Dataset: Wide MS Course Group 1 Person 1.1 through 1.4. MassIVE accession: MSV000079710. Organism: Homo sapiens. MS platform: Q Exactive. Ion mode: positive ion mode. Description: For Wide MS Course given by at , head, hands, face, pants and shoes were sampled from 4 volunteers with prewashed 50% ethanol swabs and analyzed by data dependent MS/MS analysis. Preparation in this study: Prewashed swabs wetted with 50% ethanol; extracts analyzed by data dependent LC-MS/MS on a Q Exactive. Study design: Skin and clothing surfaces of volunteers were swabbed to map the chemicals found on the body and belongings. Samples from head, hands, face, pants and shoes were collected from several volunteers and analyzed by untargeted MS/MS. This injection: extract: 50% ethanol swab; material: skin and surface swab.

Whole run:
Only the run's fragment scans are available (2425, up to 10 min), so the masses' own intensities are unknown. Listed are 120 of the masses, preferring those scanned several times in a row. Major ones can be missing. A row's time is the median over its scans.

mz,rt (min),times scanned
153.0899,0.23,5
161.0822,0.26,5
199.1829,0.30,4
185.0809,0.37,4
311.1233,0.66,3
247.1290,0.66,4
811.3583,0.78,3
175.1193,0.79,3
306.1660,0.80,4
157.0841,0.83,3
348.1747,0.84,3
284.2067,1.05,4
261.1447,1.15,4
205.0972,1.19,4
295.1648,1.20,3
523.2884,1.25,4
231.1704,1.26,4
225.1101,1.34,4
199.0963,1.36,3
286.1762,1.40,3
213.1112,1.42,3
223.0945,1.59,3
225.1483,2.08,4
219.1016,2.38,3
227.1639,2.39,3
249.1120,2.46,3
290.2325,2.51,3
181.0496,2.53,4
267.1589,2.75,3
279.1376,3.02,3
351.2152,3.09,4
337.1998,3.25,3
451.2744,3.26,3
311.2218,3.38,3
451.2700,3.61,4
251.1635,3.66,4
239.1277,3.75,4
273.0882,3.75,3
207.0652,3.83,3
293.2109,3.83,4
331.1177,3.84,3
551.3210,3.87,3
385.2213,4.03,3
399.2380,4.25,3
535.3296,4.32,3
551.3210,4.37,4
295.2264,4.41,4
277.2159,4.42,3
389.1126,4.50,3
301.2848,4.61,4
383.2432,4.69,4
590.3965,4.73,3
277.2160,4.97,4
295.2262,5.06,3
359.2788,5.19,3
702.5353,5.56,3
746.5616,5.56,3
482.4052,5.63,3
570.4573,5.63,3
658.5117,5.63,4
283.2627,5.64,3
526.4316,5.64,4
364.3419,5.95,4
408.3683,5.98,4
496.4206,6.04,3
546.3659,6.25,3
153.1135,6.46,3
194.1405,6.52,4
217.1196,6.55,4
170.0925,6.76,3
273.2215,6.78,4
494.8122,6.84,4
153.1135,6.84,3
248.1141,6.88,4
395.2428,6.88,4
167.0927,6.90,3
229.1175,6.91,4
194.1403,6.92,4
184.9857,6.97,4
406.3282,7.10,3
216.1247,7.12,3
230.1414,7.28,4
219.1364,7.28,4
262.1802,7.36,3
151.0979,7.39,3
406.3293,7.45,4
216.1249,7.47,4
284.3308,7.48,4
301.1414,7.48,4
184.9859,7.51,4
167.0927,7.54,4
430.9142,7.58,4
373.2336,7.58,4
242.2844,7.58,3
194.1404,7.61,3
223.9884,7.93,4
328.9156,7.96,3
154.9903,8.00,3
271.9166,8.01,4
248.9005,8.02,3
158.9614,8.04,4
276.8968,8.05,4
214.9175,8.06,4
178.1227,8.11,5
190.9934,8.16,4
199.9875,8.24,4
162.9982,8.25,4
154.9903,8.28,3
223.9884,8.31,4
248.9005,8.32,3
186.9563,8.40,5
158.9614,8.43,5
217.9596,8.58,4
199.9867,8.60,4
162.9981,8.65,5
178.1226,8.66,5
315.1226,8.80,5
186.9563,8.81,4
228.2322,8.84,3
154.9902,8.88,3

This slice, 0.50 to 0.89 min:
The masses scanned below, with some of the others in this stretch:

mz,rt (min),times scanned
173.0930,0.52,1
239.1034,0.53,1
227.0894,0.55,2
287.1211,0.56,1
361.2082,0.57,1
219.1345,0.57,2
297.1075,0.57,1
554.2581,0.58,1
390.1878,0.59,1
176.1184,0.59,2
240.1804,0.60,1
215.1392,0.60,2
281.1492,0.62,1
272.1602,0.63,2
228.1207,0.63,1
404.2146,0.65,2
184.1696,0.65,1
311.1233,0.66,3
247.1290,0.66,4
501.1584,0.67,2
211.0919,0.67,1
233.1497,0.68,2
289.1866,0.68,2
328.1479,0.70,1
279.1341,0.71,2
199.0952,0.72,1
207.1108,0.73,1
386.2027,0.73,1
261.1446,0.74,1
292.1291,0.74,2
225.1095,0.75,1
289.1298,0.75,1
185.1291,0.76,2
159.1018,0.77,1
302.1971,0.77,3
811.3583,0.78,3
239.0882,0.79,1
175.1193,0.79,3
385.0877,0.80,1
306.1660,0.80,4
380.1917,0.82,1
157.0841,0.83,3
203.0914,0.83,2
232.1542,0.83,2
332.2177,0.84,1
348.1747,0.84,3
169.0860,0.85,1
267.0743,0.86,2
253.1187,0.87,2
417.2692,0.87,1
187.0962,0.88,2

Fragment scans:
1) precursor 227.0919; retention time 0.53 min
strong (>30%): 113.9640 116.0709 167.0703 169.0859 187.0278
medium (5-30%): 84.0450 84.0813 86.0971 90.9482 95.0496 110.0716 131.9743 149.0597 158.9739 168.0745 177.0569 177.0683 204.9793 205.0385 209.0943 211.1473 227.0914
Precursor loses C2H4O2 to 167.0703, C5H8O4 to 95.0496. Low-mass fragments fit 116.0709 C5H10NO2+, 95.0496 C6H7O+, 84.0813 C5H10N+, 84.0450 C4H6NO+. No formula scored well. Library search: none.

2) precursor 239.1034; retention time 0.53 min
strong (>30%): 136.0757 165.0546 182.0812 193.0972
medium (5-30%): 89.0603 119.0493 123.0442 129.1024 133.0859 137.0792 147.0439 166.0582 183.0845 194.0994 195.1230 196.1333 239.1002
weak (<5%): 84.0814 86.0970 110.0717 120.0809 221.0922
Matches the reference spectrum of Gly-Tyr. Formula C11H14N2O4, ion [M+H]+, structure NCC(O)=NC(Cc1ccc(O)cc1)C(=O)O.
Peak assignments:
m/z 84.0814 C5H10N+
m/z 86.0970 C5H12N+
m/z 119.0493 C8H7O+
m/z 120.0809 C8H10N+ phenylalanine immonium
m/z 123.0442 C7H7O2+
m/z 136.0757 C8H10NO+ tyrosine immonium
m/z 147.0439 C9H7O2+ (loss of C2H8N2O2)
m/z 165.0546 C9H9O3+ (*C(Cc1ccc(O)cc1)C(=O)O)
m/z 182.0812 C9H12NO3+ (loss of C2H3NO)
m/z 193.0972 C10H13N2O2+ (loss of CH2O2)
m/z 221.0922 C11H13N2O3+ (loss of H2O)
m/z 239.1002 C11H15N2O4+ precursor

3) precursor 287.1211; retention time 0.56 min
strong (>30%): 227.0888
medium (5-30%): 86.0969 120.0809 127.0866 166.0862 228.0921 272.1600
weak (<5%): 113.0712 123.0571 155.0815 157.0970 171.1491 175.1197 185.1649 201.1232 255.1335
Ion formula C10H20N2NaO6+; adduct and structure open. This ion alone may not settle the call. Estimated probability 0.93.
Peak assignments:
m/z 86.0969 C5H12N+
m/z 120.0809 C8H10N+
m/z 127.0866 C6H11N2O+
m/z 166.0862 C9H12NO2+
m/z 201.1232 C9H17N2O3+ (loss of CH3NaO3)
m/z 227.0888 C9H16NaO5+ (loss of CH4N2O)

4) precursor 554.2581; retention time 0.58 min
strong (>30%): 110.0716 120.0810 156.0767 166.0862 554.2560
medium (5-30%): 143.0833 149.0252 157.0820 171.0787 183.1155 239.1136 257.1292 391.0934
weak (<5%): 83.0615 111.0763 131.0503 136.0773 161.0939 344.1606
Low-mass fragments fit 156.0767 C6H10N3O2+, 120.0810 C8H10N+. No formula scored well. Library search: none.

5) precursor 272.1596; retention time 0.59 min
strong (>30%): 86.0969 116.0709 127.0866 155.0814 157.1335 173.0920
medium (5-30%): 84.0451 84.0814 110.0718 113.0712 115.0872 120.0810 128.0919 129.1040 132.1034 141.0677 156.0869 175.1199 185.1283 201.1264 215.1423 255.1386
Likely formula C12H21N3O4 ([M+H]+, ion C12H22N3O4+). Estimated probability 0.93.
Peak assignments:
m/z 84.0451 C4H6NO+
m/z 84.0814 C5H10N+
m/z 86.0969 C5H12N+
m/z 110.0718 C5H8N3+
m/z 113.0712 C5H9N2O+
m/z 115.0872 C5H11N2O+
m/z 116.0709 C5H10NO2+
m/z 120.0810 C8H10N+
m/z 127.0866 C6H11N2O+
m/z 155.0814 C7H11N2O2+
m/z 157.1335 C8H17N2O+
m/z 173.0920 C7H13N2O3+ (loss of C5H9NO)
m/z 185.1283 C9H17N2O2+ (loss of C3H5NO2)
m/z 201.1264 C12H15N3+•

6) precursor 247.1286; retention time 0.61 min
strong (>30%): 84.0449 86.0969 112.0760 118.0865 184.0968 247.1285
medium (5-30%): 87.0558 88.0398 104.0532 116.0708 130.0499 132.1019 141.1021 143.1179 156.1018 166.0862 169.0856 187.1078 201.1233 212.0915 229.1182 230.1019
Likely formula C10H18N2O5 ([M+H]+, ion C10H19N2O5+). Estimated probability 0.99.
Peak assignments:
m/z 84.0449 C4H6NO+
m/z 86.0969 C5H12N+
m/z 87.0558 C3H7N2O+
m/z 88.0398 C3H6NO2+
m/z 112.0760 C6H10NO+
m/z 116.0708 C5H10NO2+
m/z 118.0865 C5H12NO2+
m/z 130.0499 C5H8NO3+
m/z 132.1019 C6H14NO2+
m/z 141.1021 C7H13N2O+
m/z 143.1179 C7H15N2O+
m/z 156.1018 C8H14NO2+ (loss of C2H5NO3)
m/z 166.0862 C9H12NO2+
m/z 169.0856 C9H13O3+ (loss of CH6N2O2)
m/z 184.0968 C9H14NO3+ (loss of CH5NO2)
m/z 187.1078 C8H15N2O3+ (loss of C2H4O2)
m/z 201.1233 C9H17N2O3+ (loss of CH2O2)
m/z 212.0915 C10H14NO4+ (loss of H2O + NH3)
m/z 229.1182 C10H17N2O4+ (loss of H2O)
m/z 230.1019 C10H16NO5+ (loss of NH3)
m/z 247.1285 C10H19N2O5+ precursor
Candidates for C10H18N2O5 [M+H]+, with the chance of each:
gamma-glutamylvaline, CC(C)C(NC(=O)CCC(N)C(=O)O)C(=O)O 16%
2-amino-5-[[(1S)-1-carboxybutyl]amino]-5-oxopentanoic acid, CCCC(NC(=O)CCC(N)C(=O)O)C(=O)O 7%
other 77%

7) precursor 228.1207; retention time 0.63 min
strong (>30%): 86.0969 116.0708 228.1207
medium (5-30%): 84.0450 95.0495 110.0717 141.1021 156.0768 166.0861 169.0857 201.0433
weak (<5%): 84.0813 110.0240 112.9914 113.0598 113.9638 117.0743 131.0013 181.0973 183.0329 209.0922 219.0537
Tentative composition C9H19NNaO4+. This ion alone may not settle the call. Estimated probability 0.82.
Peak assignments:
m/z 84.0450 C4H6NO+
m/z 84.0813 C5H10N+
m/z 86.0969 C5H12N+
m/z 95.0495 C6H7O+
m/z 113.0598 C6H9O2+
m/z 116.0708 C5H10NO2+
m/z 169.0857 C9H13O3+
m/z 228.1207 C9H19NNaO4+ precursor

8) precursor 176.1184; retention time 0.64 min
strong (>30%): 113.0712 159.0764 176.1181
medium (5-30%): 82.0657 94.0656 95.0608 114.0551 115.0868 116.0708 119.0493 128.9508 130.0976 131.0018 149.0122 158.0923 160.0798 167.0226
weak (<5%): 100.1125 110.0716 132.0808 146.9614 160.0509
Tentative composition C10H14N3+. This spectrum alone may not be enough to confirm it. Some main peaks are unassigned, so the spectrum may be mixed.

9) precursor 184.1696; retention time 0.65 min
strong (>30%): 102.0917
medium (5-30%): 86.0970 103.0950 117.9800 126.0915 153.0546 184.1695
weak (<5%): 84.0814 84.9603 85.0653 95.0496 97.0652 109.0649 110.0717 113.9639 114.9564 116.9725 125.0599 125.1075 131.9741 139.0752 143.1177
Likely formula C11H21NO ([M+H]+, ion C11H22NO+). Estimated probability 0.74.
Peak assignments:
m/z 84.0814 C5H10N+
m/z 86.0970 C5H12N+ (loss of C6H10O)
m/z 102.0917 C5H12NO+ (loss of C6H10)
m/z 126.0915 C7H12NO+ (loss of C4H10)
m/z 184.1695 C11H22NO+ precursor

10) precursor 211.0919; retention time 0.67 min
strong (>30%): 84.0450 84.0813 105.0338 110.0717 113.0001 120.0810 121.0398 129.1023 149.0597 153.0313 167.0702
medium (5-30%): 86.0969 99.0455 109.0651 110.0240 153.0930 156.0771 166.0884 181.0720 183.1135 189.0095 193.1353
Low-mass fragments fit 120.0810 C8H10N+, 109.0651 C7H9O+, 86.0969 C5H12N+, 84.0813 C5H10N+, 84.0450 C4H6NO+. No formula scored well. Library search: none.

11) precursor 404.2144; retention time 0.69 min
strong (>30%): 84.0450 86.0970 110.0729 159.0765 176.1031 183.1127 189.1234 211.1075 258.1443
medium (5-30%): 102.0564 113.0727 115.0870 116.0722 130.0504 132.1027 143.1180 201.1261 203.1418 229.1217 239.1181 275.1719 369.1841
Tentatively CC(C)C(NC(=O)C(N)CCC(=O)O)C(=O)NC(CCCNC(N)=O)C(=O)O or a related isomer (C16H29N5O7, [M+H]+). Estimated probability 0.63.
Peak assignments:
m/z 84.0450 C4H6NO+
m/z 86.0970 C5H12N+
m/z 115.0870 C5H11N2O+
m/z 130.0504 C5H8NO3+
m/z 132.1027 C6H14NO2+
m/z 143.1180 C7H15N2O+
m/z 159.0765 C6H11N2O3+
m/z 176.1031 C6H14N3O3+
m/z 183.1127 C9H15N2O2+
m/z 189.1234 C8H17N2O3+
m/z 201.1261 C12H15N3+•
m/z 203.1418 C12H17N3+•
m/z 211.1075 C10H15N2O3+
m/z 239.1181 C15H15N2O+
m/z 258.1443 C11H20N3O4+
m/z 275.1719 C11H23N4O4+

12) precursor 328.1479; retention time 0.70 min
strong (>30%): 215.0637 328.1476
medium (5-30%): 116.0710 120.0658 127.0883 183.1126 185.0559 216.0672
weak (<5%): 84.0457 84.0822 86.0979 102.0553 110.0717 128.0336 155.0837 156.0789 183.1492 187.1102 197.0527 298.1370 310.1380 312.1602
Tentative composition C12H23N3NaO6+. Estimated probability 0.51.
Peak assignments:
m/z 102.0553 C4H8NO2+
m/z 110.0717 C5H8N3+
m/z 116.0710 C5H10NO2+
m/z 120.0658 C4H10NO3+
m/z 128.0336 C5H6NO3+
m/z 183.1126 C9H15N2O2+
m/z 183.1492 C10H19N2O+
m/z 185.0559 C7H9N2O4+
m/z 197.0527 C6H10N2NaO4+
m/z 215.0637 C6H12N2NaO5+
m/z 298.1370 C11H21N3NaO5+ (loss of CH2O)
m/z 328.1476 C12H23N3NaO6+ precursor

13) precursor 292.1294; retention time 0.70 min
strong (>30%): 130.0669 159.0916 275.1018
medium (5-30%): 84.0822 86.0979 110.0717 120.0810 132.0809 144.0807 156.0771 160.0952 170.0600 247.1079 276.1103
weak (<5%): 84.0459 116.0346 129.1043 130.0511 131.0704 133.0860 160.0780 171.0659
[M+H]+ of C14H17N3O4; probably Trp-Ser, NC(Cc1c[nH]c2ccccc12)C(=O)NC(CO)C(=O)O or a near isomer. Estimated probability 0.73. Class: Carboxylic acids and derivatives.
Peak assignments:
m/z 110.0717 C5H8N3+
m/z 116.0346 C4H6NO3+
m/z 120.0810 C8H10N+
m/z 132.0809 C9H10N+
m/z 144.0807 C10H10N+
m/z 156.0771 C6H10N3O2+
m/z 159.0916 C10H11N2+
m/z 170.0600 C11H8NO+
m/z 247.1079 C13H15N2O3+ (loss of CH3NO)
m/z 275.1018 C14H15N2O4+ (loss of NH3)
m/z 276.1103 C14H16N2O4+•

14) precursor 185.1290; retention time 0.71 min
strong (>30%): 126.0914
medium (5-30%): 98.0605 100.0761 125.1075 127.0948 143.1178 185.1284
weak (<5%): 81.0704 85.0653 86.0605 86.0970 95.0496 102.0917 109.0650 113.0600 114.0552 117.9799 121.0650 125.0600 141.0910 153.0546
Likely formula C9H16N2O2 ([M+H]+, ion C9H17N2O2+). Estimated probability 0.81.
Peak assignments:
m/z 98.0605 C5H8NO+ (loss of C4H9NO)
m/z 100.0761 C5H10NO+ (loss of C4H7NO)
m/z 125.1075 C7H13N2+ (loss of C2H4O2)
m/z 126.0914 C7H12NO+ (loss of C2H5NO)
m/z 143.1178 C7H15N2O+ (loss of C2H2O)
m/z 185.1284 C9H17N2O2+ precursor
Candidates for C9H16N2O2 [M+H]+, with the chance of each:
N-[3-(2-oxopyrrolidin-1-yl)propyl]acetamide, CC(=O)NCCCN1CCCC1=O 47%
other 53%

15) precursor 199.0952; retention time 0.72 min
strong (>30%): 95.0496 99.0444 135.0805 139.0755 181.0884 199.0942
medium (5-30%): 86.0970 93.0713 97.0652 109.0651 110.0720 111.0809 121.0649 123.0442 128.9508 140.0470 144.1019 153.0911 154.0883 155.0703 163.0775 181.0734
Low-mass fragments fit 155.0703 C8H11O3+, 135.0805 C9H11O+, 123.0442 C7H7O2+, 121.0649 C8H9O+, 111.0809 C7H11O+, 109.0651 C7H9O+, 99.0444 C5H7O2+, 97.0652 C6H9O+, 95.0496 C6H7O+. No formula scored well. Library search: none.

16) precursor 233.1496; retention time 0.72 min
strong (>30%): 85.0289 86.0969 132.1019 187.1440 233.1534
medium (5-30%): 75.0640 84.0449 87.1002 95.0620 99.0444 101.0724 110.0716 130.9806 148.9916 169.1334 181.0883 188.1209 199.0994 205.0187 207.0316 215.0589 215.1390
Precursor loses H2O to 215.1390, CH2O2 to 187.1440. Tentative formulas, best first: C10H21N2O4+ 0.91. The first would be C10H20N2O4 as [M+H]+. Under C10H21N2O4+: fragments: 215.1390 C10H19N2O3+, 187.1440 C9H19N2O2+, 169.1334 C9H17N2O+, 132.1019 C6H14NO2+, 99.0444 C5H7O2+, 86.0969 C5H12N+, 85.0289 C4H5O2+, 84.0449 C4H6NO+. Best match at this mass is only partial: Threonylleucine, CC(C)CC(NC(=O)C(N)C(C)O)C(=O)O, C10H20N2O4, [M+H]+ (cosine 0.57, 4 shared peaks).

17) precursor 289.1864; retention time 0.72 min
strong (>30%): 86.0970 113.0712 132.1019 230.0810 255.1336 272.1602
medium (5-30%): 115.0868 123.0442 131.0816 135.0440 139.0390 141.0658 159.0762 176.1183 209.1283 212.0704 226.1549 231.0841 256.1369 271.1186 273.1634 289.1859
Comes out with scan 5, and together they fit one molecule, C12H21N3O4, as [M+H]+ there and [M+NH4]+ here. That would make the ion C12H25N4O4+.
Peak assignments:
m/z 86.0970 C5H12N+
m/z 113.0712 C5H9N2O+
m/z 115.0868 C5H11N2O+
m/z 123.0442 C7H7O2+
m/z 131.0816 C5H11N2O2+
m/z 132.1019 C6H14NO2+
m/z 135.0440 C8H7O2+
m/z 139.0390 C7H7O3+
m/z 141.0658 C6H9N2O2+
m/z 159.0762 C6H11N2O3+
m/z 176.1183 C10H14N3+
m/z 209.1283 C11H17N2O2+
m/z 226.1549 C11H20N3O2+ (loss of CH5NO2)
m/z 272.1602 C12H22N3O4+ (loss of NH3)
m/z 289.1859 C12H25N4O4+ precursor

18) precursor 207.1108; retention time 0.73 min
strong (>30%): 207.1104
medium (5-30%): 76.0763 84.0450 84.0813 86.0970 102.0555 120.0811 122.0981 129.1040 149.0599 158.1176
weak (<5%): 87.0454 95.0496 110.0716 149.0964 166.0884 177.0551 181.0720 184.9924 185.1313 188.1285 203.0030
Elutes with scan 14, and together they fit one molecule, C9H16N2O2, as [M+H]+ there and [M+Na]+ here. That would make the ion C9H16N2NaO2+.
Peak assignments:
m/z 76.0763 C3H10NO+
m/z 84.0450 C4H6NO+
m/z 84.0813 C5H10N+
m/z 86.0970 C5H12N+
m/z 95.0496 C6H7O+
m/z 102.0555 C4H8NO2+
m/z 120.0811 C8H10N+
m/z 158.1176 C8H16NO2+ (loss of CNNa)
m/z 207.1104 C9H16N2NaO2+ precursor

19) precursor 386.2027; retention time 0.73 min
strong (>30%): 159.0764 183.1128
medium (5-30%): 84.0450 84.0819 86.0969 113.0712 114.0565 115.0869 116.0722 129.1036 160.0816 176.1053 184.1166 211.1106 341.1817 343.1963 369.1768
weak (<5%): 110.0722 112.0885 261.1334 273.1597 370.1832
Comes out with scan 11, and together they fit one molecule, C16H29N5O7, as [M+H]+ there and [M+H-H2O]+ here. Going by this scan only: Precursor loses NH3 to 369.1768, HNCO to 343.1963. Low-mass fragments fit 159.0764 C6H11N2O3+, 115.0869 C5H11N2O+, 113.0712 C5H9N2O+, 86.0969 C5H12N+, 84.0450 C4H6NO+. Tentative formulas, best first: C16H28N5O6+ 0.26. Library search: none.

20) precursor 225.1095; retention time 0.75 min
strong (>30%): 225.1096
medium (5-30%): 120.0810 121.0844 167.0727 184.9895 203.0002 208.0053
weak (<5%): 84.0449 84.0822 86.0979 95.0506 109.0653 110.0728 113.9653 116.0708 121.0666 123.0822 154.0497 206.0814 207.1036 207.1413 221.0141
Low-mass fragments fit 120.0810 C8H10N+, 116.0708 C5H10NO2+. No formula scored well. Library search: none.

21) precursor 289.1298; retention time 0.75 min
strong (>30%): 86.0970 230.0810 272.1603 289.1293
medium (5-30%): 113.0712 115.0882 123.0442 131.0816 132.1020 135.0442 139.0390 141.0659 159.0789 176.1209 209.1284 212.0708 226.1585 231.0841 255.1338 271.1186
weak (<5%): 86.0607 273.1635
Likely formula C14H16N4O3 ([M+H]+, ion C14H17N4O3+). A better scan would help confirm this. Estimated probability 0.71.
Peak assignments:
m/z 86.0607 C4H8NO+
m/z 86.0970 C5H12N+
m/z 113.0712 C5H9N2O+
m/z 123.0442 C7H7O2+
m/z 131.0816 C5H11N2O2+
m/z 135.0442 C8H7O2+
m/z 139.0390 C7H7O3+
m/z 141.0659 C6H9N2O2+
m/z 159.0789 C9H9N3+•
m/z 212.0708 C13H10NO2+ (loss of CH7N3O)
m/z 230.0810 C13H12NO3+ (loss of CH5N3)
m/z 271.1186 C14H15N4O2+ (loss of H2O)
m/z 289.1293 C14H17N4O3+ precursor

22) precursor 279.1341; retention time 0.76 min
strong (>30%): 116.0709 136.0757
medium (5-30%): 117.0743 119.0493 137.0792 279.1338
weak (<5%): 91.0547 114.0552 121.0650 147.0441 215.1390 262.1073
[M+H]+, C14H18N2O4, NC(Cc1ccc(O)cc1)C(=O)N1CCCC1C(=O)O, tyrosyl-proline [level 2].
Peak assignments:
m/z 91.0547 C7H7+ benzyl/tropylium
m/z 114.0552 C5H8NO2+ (*N1CCCC1C(=O)O)
m/z 116.0709 C5H10NO2+ (*N1CCCC1C(=O)O)
m/z 119.0493 C8H7O+
m/z 121.0650 C8H9O+
m/z 136.0757 C8H10NO+ tyrosine immonium
m/z 147.0441 C9H7O2+
m/z 262.1073 C14H16NO4+ (loss of NH3)
m/z 279.1338 C14H19N2O4+ precursor

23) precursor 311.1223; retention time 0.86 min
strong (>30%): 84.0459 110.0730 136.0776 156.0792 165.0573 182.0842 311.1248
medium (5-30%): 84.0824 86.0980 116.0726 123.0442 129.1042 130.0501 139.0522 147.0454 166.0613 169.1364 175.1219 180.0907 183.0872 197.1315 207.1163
Tentative composition C12H20N2NaO6+. This spectrum alone may not be enough to confirm it.

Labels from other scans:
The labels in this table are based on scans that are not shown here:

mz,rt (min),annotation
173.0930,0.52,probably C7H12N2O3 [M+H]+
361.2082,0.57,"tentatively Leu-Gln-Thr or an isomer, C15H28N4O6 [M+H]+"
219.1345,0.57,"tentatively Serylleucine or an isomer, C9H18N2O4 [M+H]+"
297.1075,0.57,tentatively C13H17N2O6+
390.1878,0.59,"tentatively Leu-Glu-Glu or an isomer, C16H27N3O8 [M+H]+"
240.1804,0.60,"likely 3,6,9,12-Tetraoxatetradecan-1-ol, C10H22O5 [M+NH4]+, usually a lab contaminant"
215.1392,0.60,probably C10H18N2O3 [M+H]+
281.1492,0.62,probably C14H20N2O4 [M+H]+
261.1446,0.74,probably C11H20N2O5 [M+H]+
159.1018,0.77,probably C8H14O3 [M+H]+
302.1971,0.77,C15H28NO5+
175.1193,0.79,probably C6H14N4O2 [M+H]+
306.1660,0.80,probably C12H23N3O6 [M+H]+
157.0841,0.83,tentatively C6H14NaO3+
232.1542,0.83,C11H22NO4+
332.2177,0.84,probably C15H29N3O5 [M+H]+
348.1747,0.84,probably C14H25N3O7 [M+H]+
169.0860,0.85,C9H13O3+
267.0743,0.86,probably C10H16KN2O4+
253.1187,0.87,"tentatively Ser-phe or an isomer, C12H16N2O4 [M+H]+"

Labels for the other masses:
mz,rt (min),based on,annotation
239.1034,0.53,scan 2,"putatively Gly-Tyr, C11H14N2O4 [M+H]+"
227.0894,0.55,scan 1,unassigned
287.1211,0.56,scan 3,probably C10H20N2NaO6+
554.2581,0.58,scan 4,unassigned
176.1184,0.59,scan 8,tentatively C10H14N3+ (the spectrum may be mixed)
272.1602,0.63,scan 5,probably C12H21N3O4 [M+H]+
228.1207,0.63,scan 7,tentatively C9H19NNaO4+
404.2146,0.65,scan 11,"tentatively CC(C)C(NC(=O)C(N)CCC(=O)O)C(=O)NC(CCCNC(N)=O)C(=O)O or an isomer, C16H29N5O7 [M+H]+"
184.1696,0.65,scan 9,probably C11H21NO [M+H]+
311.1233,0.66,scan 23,tentatively C12H20N2NaO6+
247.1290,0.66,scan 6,probably C10H18N2O5 [M+H]+
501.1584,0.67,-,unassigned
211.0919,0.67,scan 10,unassigned
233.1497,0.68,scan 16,unassigned
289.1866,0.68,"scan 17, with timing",probably [M+NH4]+ of the molecule that gives 272.1602 (C12H21N3O4)
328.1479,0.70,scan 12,tentatively C12H23N3NaO6+
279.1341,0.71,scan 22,"putatively tyrosyl-proline, C14H18N2O4 [M+H]+"
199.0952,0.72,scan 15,unassigned
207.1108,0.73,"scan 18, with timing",probably [M+Na]+ of the molecule that gives 185.1291 (C9H16N2O2)
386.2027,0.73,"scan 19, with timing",probably [M+H-H2O]+ of the molecule that gives 404.2146 (C16H29N5O7)
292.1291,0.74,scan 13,"likely Trp-Ser or an isomer, C14H17N3O4 [M+H]+"
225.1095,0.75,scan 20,unassigned
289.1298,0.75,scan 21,probably C14H16N4O3 [M+H]+
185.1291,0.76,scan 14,probably C9H16N2O2 [M+H]+
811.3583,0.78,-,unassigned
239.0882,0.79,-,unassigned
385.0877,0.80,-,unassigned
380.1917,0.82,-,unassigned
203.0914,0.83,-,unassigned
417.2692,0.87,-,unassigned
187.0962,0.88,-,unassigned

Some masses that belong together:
- At 0.63 min, 2 masses probably come from one molecule, C12H21N3O4: 272.1602 [M+H]+ and 289.1866 [M+NH4]+.
- At 0.65 min, 2 masses probably come from one molecule, tentatively CC(C)C(NC(=O)C(N)CCC(=O)O)C(=O)NC(CCCNC(N)=O)C(=O)O or an isomer (C16H29N5O7): 404.2146 [M+H]+ and 386.2027 [M+H-H2O]+.
- At 0.76 min, 2 masses probably come from one molecule, C9H16N2O2: 185.1291 [M+H]+ and 207.1108 [M+Na]+.